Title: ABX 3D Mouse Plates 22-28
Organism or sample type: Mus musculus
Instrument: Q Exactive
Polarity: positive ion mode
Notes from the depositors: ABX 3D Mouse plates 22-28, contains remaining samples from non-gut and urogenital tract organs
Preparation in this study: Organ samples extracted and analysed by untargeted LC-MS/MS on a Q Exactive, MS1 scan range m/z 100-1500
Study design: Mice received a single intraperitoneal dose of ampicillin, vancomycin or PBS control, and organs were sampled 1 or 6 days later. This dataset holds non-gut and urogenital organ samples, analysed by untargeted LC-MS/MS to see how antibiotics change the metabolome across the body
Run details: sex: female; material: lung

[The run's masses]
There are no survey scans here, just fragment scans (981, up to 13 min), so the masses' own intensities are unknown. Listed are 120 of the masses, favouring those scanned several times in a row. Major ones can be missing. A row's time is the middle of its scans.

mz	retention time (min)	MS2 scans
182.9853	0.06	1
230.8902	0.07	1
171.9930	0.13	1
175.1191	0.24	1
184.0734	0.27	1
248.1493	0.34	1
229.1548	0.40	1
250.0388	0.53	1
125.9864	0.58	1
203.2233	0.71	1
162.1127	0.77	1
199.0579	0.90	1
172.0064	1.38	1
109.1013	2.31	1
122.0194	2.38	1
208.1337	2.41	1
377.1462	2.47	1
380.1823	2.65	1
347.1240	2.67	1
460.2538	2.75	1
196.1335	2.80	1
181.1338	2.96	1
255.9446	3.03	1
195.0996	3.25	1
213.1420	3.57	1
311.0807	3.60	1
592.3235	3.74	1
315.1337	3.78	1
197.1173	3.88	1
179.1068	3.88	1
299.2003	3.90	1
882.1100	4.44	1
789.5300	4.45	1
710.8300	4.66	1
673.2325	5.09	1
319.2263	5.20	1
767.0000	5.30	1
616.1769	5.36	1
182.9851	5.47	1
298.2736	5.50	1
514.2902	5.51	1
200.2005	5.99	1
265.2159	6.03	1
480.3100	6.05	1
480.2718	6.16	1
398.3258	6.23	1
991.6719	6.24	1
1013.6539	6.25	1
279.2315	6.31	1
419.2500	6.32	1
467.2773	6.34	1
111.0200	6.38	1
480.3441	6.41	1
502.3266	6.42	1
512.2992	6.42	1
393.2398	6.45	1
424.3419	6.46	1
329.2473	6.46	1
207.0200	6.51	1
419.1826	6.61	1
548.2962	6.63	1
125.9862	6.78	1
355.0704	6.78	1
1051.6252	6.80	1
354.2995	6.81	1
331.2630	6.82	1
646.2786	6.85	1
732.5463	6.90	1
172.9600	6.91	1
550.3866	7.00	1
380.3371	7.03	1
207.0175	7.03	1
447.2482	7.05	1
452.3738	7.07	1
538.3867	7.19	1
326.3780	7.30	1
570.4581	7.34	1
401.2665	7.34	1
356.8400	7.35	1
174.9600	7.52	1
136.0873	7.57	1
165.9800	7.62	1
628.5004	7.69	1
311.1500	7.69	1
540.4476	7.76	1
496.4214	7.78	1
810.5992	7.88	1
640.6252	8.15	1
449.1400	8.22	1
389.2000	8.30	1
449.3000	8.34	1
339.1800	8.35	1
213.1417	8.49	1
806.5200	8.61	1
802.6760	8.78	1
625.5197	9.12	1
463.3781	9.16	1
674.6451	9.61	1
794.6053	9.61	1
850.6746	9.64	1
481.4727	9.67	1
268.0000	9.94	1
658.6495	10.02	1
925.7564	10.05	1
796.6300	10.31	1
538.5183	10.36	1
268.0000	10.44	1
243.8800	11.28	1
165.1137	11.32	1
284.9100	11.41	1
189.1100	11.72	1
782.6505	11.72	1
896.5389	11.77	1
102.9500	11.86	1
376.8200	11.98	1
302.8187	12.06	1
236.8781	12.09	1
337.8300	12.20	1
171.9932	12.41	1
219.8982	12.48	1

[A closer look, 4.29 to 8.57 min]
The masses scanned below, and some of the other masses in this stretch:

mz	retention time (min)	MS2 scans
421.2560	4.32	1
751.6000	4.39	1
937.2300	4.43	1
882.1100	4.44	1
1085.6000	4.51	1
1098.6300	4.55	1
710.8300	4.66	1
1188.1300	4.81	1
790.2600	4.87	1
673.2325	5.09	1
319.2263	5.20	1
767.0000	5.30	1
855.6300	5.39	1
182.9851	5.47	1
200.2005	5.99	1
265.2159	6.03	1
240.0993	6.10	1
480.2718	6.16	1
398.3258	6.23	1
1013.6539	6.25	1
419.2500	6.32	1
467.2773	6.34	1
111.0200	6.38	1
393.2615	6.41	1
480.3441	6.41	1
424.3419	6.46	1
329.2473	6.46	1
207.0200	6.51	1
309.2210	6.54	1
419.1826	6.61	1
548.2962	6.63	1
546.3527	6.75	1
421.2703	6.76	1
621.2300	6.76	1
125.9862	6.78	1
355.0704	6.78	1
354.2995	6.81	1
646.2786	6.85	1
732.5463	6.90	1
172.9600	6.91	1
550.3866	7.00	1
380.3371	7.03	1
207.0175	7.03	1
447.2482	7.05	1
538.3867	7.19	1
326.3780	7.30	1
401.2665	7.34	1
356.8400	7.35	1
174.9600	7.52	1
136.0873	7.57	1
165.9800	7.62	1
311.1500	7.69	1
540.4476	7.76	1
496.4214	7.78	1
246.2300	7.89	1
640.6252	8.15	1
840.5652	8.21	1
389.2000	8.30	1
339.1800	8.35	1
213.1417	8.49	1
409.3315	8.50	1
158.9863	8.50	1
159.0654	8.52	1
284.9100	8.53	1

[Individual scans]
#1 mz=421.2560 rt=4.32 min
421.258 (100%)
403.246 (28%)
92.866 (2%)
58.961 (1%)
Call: Composition C22H38NaO6+; not identified further. Estimated probability 0.91.
Peaks:
- 421.258 precursor
- 403.246 C22H36NaO5+ (loss of H2O)

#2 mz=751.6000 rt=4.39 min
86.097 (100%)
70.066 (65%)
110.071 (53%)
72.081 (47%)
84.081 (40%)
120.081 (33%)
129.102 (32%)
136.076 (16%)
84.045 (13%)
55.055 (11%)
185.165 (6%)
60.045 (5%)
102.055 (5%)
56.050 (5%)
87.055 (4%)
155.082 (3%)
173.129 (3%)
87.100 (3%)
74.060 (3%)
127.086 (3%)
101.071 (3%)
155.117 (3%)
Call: Fragments with one fitting formula: 136.076 C8H10NO+, 129.102 C6H13N2O+, 120.081 C8H10N+, 110.071 C5H8N3+, 102.055 C4H8NO2+, 86.097 C5H12N+, 84.081 C5H10N+, 84.045 C4H6NO+, 72.081 C4H10N+, 70.066 C4H8N+, 60.045 C2H6NO+, 55.055 C4H7+. Commonly read as 136.076 (tyrosine immonium), 120.081 (phenylalanine immonium), 110.071 (histidine immonium), though other structures fit. No confident formula. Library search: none.

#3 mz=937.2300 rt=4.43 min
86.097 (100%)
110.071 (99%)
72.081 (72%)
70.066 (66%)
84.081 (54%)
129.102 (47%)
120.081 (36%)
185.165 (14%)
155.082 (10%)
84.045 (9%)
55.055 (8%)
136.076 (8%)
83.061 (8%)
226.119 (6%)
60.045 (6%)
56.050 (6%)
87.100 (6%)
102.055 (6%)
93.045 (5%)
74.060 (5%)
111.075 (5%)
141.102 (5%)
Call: Fragments with one fitting formula: 155.082 C7H11N2O2+, 136.076 C8H10NO+, 129.102 C6H13N2O+, 120.081 C8H10N+, 110.071 C5H8N3+, 102.055 C4H8NO2+, 86.097 C5H12N+, 84.081 C5H10N+, 84.045 C4H6NO+, 83.061 C4H7N2+, 72.081 C4H10N+, 70.066 C4H8N+, 60.045 C2H6NO+, 56.050 C3H6N+, 55.055 C4H7+. Commonly read as 120.081 (phenylalanine immonium), 110.071 (histidine immonium), 86.097 (leucine or isoleucine immonium), though other structures fit. No confident formula. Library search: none.

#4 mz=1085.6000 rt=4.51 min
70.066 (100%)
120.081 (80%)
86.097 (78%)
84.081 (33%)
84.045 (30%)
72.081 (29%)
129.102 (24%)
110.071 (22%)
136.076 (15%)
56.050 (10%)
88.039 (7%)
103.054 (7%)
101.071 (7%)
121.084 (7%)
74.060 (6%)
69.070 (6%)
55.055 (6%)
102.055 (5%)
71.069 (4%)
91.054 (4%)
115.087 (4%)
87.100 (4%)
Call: Best ion formula, uncertain: C51H81N12O14+. Estimated probability 0.54.
Peaks:
- 136.076 C8H10NO+
- 129.102 C6H13N2O+
- 120.081 C8H10N+
- 115.087 C5H11N2O+
- 110.071 C5H8N3+
- 103.054 C8H7+
- 102.055 C4H8NO2+
- 101.071 C4H9N2O+
- 91.054 C7H7+
- 88.039 C3H6NO2+
- 86.097 C5H12N+
- 84.081 C5H10N+
- 84.045 C4H6NO+
- 74.060 C3H8NO+
- 72.081 C4H10N+
- 70.066 C4H8N+
- 69.070 C5H9+
- 56.050 C3H6N+
- 55.055 C4H7+

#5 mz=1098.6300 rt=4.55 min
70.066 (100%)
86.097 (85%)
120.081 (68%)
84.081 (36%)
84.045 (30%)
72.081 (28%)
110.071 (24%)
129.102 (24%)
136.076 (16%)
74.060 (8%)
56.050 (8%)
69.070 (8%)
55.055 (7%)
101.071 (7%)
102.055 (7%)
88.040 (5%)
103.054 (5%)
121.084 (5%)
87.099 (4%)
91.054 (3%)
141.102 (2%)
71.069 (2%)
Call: Fragments with one fitting formula: 136.076 C8H10NO+, 129.102 C6H13N2O+, 120.081 C8H10N+, 110.071 C5H8N3+, 103.054 C8H7+, 102.055 C4H8NO2+, 101.071 C4H9N2O+, 88.040 C3H6NO2+, 86.097 C5H12N+, 84.081 C5H10N+, 84.045 C4H6NO+, 74.060 C3H8NO+, 72.081 C4H10N+, 70.066 C4H8N+, 69.070 C5H9+, 56.050 C3H6N+, 55.055 C4H7+. Commonly read as 136.076 (tyrosine immonium), 120.081 (phenylalanine immonium), 110.071 (histidine immonium), though other structures fit. No confident formula. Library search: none.

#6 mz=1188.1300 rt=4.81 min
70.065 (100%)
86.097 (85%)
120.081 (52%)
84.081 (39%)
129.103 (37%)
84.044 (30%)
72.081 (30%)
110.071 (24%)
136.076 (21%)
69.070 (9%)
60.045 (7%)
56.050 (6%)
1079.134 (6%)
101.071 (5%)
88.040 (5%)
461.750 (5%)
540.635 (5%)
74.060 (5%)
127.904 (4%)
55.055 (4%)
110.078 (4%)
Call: Fragments with one fitting formula: 136.076 C8H10NO+, 129.103 C6H13N2O+, 120.081 C8H10N+, 110.071 C5H8N3+, 101.071 C4H9N2O+, 88.040 C3H6NO2+, 86.097 C5H12N+, 84.081 C5H10N+, 84.044 C4H6NO+, 72.081 C4H10N+, 70.065 C4H8N+, 69.070 C5H9+, 60.045 C2H6NO+, 56.050 C3H6N+. Commonly read as 136.076 (tyrosine immonium), 120.081 (phenylalanine immonium), 110.071 (histidine immonium), though other structures fit. No confident formula. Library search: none.

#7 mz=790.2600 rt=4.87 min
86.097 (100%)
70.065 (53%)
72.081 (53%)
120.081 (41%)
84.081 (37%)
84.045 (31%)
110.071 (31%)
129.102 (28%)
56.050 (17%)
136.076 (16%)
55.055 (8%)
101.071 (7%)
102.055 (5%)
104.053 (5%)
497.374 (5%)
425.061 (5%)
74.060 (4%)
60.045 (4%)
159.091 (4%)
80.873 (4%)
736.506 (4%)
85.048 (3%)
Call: Fragments with one fitting formula: 136.076 C8H10NO+, 129.102 C6H13N2O+, 120.081 C8H10N+, 110.071 C5H8N3+, 102.055 C4H8NO2+, 101.071 C4H9N2O+, 86.097 C5H12N+, 84.081 C5H10N+, 84.045 C4H6NO+, 72.081 C4H10N+, 70.065 C4H8N+, 56.050 C3H6N+, 55.055 C4H7+. Commonly read as 136.076 (tyrosine immonium), 120.081 (phenylalanine immonium), 110.071 (histidine immonium), though other structures fit. No confident formula. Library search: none.

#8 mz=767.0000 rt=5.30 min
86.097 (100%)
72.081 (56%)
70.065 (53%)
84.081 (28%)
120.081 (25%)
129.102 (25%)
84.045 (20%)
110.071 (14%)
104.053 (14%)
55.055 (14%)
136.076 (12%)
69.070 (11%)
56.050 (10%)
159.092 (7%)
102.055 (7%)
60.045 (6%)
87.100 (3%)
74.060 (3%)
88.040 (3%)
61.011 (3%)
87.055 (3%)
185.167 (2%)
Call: Fragments with one fitting formula: 159.092 C10H11N2+, 136.076 C8H10NO+, 120.081 C8H10N+, 110.071 C5H8N3+, 102.055 C4H8NO2+, 86.097 C5H12N+, 84.081 C5H10N+, 84.045 C4H6NO+, 72.081 C4H10N+, 70.065 C4H8N+, 69.070 C5H9+, 60.045 C2H6NO+, 56.050 C3H6N+, 55.055 C4H7+. Commonly read as 120.081 (phenylalanine immonium), 86.097 (leucine or isoleucine immonium), 84.081 (lysine or pipecolate immonium), though other structures fit. No confident formula. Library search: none.

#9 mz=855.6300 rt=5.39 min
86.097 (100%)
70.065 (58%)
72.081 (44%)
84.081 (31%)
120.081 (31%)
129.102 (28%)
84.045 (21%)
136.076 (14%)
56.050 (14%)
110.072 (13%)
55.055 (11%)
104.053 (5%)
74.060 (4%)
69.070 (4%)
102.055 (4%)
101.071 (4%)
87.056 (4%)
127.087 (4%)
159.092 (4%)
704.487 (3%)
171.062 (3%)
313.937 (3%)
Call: Fragments with one fitting formula: 136.076 C8H10NO+, 129.102 C6H13N2O+, 120.081 C8H10N+, 110.072 C5H8N3+, 86.097 C5H12N+, 84.081 C5H10N+, 84.045 C4H6NO+, 72.081 C4H10N+, 70.065 C4H8N+, 56.050 C3H6N+, 55.055 C4H7+. Commonly read as 120.081 (phenylalanine immonium), 86.097 (leucine or isoleucine immonium), 84.081 (lysine or pipecolate immonium), though other structures fit. No confident formula. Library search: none.

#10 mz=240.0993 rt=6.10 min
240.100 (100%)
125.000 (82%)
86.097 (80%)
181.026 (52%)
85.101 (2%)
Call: Composition C8H19NO5P+; not identified further. Estimated probability 1.00. Likely class: Organic phosphoric acids and derivatives. Possibly formed in the source.
Peaks:
- 240.100 precursor
- 181.026 C5H10O5P+ (loss of C3H9N)
- 125.000 C2H6O4P+
- 86.097 C5H12N+

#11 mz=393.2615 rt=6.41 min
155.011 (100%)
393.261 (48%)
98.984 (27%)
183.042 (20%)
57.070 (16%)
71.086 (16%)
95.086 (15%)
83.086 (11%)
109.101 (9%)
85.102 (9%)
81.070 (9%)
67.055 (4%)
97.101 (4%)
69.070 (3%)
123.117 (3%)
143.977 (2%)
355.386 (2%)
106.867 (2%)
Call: Composition C21H38NaO5+; not identified further. Another ion of the same compound would help confirm this. Estimated probability 0.95.
Peaks:
- 393.261 precursor
- 109.101 C8H13+
- 97.101 C7H13+
- 95.086 C7H11+
- 85.102 C6H13+
- 83.086 C6H11+
- 81.070 C6H9+
- 71.086 C5H11+
- 67.055 C5H7+
- 57.070 C4H9+

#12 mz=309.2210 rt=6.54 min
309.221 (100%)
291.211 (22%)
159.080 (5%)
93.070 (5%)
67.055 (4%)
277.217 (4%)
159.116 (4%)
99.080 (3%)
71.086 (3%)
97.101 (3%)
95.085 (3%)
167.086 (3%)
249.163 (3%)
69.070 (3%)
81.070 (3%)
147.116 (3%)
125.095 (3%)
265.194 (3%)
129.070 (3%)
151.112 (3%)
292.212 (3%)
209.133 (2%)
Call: Best ion formula, uncertain: C22H29O+. Estimated probability 0.80.
Peaks:
- 309.221 precursor
- 291.211 C22H27+ (loss of H2O)
- 249.163 C19H21+ (loss of C3H8O)
- 209.133 C16H17+
- 167.086 C13H11+
- 159.116 C12H15+
- 159.080 C11H11O+
- 151.112 C10H15O+
- 147.116 C11H15+
- 129.070 C10H9+
- 125.095 C8H13O+
- 99.080 C6H11O+
- 97.101 C7H13+
- 95.085 C7H11+
- 93.070 C7H9+
- 81.070 C6H9+
- 71.086 C5H11+
- 69.070 C5H9+
- 67.055 C5H7+

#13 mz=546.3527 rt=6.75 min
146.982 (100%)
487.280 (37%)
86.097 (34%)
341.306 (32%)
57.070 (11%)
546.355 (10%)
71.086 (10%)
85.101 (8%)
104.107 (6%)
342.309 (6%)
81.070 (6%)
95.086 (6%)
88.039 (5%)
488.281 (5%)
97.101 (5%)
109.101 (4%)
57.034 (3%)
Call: Likely formula C26H54NO7P ([M+Na]+, ion C26H54NNaO7P+). Estimated probability 1.00. Likely class: Glycerophospholipids.
Peaks:
- 546.355 precursor
- 487.280 C23H45NaO7P+ (loss of C3H9N)
- 341.306 C21H41O3+
- 146.982 C2H5NaO4P+
- 104.107 C5H14NO+
- 97.101 C7H13+
- 95.086 C7H11+
- 88.039 C3H6NO2+
- 86.097 C5H12N+
- 85.101 C6H13+
- 81.070 C6H9+
- 71.086 C5H11+
- 57.070 C4H9+

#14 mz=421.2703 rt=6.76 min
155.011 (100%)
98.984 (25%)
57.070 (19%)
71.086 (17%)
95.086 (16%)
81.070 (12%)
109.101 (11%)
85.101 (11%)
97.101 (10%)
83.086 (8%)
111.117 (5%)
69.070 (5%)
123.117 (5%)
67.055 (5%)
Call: Best ion formula, uncertain: C21H42O6P+. Estimated probability 0.74.
Ranked candidates for C21H41O6P [M+H]+:
- CPA(18:0/0:0), CCCCCCCCCCCCCCCCCC(=O)OCC1COP(=O)(O)O1: 0.41
- something else: 0.59
Peaks:
- 155.011 C3H8O5P+
- 123.117 C9H15+
- 111.117 C8H15+
- 109.101 C8H13+
- 98.984 H4O4P+
- 97.101 C7H13+
- 95.086 C7H11+
- 85.101 C6H13+
- 83.086 C6H11+
- 81.070 C6H9+
- 71.086 C5H11+
- 69.070 C5H9+
- 67.055 C5H7+
- 57.070 C4H9+

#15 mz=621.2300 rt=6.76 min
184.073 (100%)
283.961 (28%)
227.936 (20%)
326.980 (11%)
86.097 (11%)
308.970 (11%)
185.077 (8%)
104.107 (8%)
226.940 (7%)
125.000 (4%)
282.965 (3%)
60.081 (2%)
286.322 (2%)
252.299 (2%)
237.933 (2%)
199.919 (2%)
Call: Fragments with one fitting formula: 104.107 C5H14NO+, 86.097 C5H12N+. No confident formula. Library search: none.

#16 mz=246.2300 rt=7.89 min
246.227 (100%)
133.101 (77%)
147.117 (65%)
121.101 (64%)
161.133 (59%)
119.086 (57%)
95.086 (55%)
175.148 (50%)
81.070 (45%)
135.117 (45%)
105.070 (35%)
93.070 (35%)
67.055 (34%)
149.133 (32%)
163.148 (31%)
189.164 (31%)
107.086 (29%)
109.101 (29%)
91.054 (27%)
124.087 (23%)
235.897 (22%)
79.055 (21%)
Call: No confident formula. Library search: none.

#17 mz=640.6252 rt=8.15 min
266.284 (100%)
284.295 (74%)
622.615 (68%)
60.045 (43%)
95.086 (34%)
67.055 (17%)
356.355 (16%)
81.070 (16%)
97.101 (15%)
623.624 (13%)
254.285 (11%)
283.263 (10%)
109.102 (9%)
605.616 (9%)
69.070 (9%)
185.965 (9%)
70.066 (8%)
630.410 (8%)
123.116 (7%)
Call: Likely formula C40H81NO4 ([M+H]+, ion C40H82NO4+). Estimated probability 0.99. Likely class: Sphingolipids.
Peaks:
- 622.615 C40H80NO3+ (loss of H2O)
- 284.295 C18H38NO+
- 283.263 C18H35O2+
- 266.284 C18H36N+
- 254.285 C17H36N+
- 123.116 C9H15+
- 109.102 C8H13+
- 97.101 C7H13+
- 95.086 C7H11+
- 81.070 C6H9+
- 70.066 C4H8N+
- 69.070 C5H9+
- 67.055 C5H7+
- 60.045 C2H6NO+

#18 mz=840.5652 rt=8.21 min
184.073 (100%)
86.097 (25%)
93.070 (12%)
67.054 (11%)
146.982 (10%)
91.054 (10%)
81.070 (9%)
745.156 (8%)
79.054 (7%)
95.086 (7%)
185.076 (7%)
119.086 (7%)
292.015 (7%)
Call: Best ion formula, uncertain: C46H81NO10P+. The selected precursor is its M+2 isotope peak. Estimated probability 0.64.

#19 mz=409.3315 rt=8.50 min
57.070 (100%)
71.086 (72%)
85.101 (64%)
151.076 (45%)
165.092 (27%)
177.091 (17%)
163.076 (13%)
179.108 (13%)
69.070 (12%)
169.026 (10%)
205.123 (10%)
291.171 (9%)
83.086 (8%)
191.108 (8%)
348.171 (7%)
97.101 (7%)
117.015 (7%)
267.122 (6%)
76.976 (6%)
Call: Best ion formula, uncertain: C25H45O4+. Estimated probability 0.68.
Peaks:
- 205.123 C13H17O2+
- 191.108 C12H15O2+
- 179.108 C11H15O2+
- 177.091 C11H13O2+
- 165.092 C10H13O2+
- 163.076 C10H11O2+
- 151.076 C9H11O2+
- 97.101 C7H13+
- 85.101 C6H13+
- 83.086 C6H11+
- 71.086 C5H11+
- 69.070 C5H9+
- 57.070 C4H9+

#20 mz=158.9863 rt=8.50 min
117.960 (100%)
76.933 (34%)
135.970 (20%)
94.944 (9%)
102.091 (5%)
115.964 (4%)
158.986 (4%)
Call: Reads as inorganic or metal-containing ion. Estimated probability 0.80.

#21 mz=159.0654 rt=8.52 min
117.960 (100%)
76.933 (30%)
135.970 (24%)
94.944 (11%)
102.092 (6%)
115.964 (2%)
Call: Reads as inorganic or metal-containing ion. Estimated probability 0.80.

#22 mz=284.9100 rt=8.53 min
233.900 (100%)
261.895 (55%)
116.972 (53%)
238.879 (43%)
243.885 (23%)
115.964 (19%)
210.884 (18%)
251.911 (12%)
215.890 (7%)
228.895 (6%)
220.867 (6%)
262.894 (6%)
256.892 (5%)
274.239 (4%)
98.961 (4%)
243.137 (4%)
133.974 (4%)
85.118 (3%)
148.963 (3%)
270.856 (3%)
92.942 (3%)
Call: Reads as inorganic or metal-containing ion. Estimated probability 0.80.

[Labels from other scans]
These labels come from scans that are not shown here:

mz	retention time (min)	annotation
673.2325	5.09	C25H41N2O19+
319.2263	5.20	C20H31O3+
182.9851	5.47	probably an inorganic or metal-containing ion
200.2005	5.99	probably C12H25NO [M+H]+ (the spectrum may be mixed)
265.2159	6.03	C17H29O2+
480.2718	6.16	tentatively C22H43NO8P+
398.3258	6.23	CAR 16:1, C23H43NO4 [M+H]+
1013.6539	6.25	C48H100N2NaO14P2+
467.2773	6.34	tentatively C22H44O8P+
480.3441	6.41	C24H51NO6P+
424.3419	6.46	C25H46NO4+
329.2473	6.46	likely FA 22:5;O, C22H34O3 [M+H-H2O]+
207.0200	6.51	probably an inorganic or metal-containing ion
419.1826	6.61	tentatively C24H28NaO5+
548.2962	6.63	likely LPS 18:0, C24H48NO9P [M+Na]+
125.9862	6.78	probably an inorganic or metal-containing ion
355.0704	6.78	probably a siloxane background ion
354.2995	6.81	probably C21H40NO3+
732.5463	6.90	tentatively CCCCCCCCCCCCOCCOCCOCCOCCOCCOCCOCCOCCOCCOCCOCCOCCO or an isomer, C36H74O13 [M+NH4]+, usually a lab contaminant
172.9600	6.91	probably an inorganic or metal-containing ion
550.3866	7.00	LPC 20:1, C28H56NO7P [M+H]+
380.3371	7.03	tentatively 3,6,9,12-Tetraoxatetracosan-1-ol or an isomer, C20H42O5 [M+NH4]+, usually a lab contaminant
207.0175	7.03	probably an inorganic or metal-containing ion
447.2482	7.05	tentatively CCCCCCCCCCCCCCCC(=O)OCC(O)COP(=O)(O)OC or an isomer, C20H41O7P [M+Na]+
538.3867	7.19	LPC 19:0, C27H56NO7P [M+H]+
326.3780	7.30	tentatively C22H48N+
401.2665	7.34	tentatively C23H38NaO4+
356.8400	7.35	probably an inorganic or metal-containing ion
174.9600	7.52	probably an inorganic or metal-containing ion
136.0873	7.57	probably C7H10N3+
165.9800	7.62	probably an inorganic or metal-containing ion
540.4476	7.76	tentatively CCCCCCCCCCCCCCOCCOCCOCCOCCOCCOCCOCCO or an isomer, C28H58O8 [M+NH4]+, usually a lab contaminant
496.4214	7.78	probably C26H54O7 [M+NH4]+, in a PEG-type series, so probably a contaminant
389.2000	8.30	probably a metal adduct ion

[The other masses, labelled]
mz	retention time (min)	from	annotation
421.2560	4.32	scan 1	C22H38NaO6+
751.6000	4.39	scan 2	unlabelled
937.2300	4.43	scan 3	unlabelled
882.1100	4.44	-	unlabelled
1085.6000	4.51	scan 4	tentatively C51H81N12O14+
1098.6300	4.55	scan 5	unlabelled
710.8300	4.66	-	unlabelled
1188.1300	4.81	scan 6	unlabelled
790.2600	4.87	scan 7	unlabelled
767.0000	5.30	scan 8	unlabelled
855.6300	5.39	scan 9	unlabelled
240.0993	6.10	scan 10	C8H19NO5P+
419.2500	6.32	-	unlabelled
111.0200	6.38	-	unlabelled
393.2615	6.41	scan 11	probably C21H38NaO5+
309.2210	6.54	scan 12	tentatively C22H29O+
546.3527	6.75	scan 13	probably C26H54NO7P [M+Na]+
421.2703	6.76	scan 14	tentatively C21H42O6P+
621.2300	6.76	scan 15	unlabelled
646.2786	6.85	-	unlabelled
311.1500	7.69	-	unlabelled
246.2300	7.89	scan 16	unlabelled
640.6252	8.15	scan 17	probably C40H81NO4 [M+H]+
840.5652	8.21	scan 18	perhaps an isotope peak of C46H81NO10P+
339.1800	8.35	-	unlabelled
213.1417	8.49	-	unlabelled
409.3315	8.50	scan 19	tentatively C25H45O4+
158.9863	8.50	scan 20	probably an inorganic or metal-containing ion
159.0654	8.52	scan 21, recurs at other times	probably an inorganic or metal-containing ion (perhaps background, or a peak's tail)
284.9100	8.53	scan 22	probably an inorganic or metal-containing ion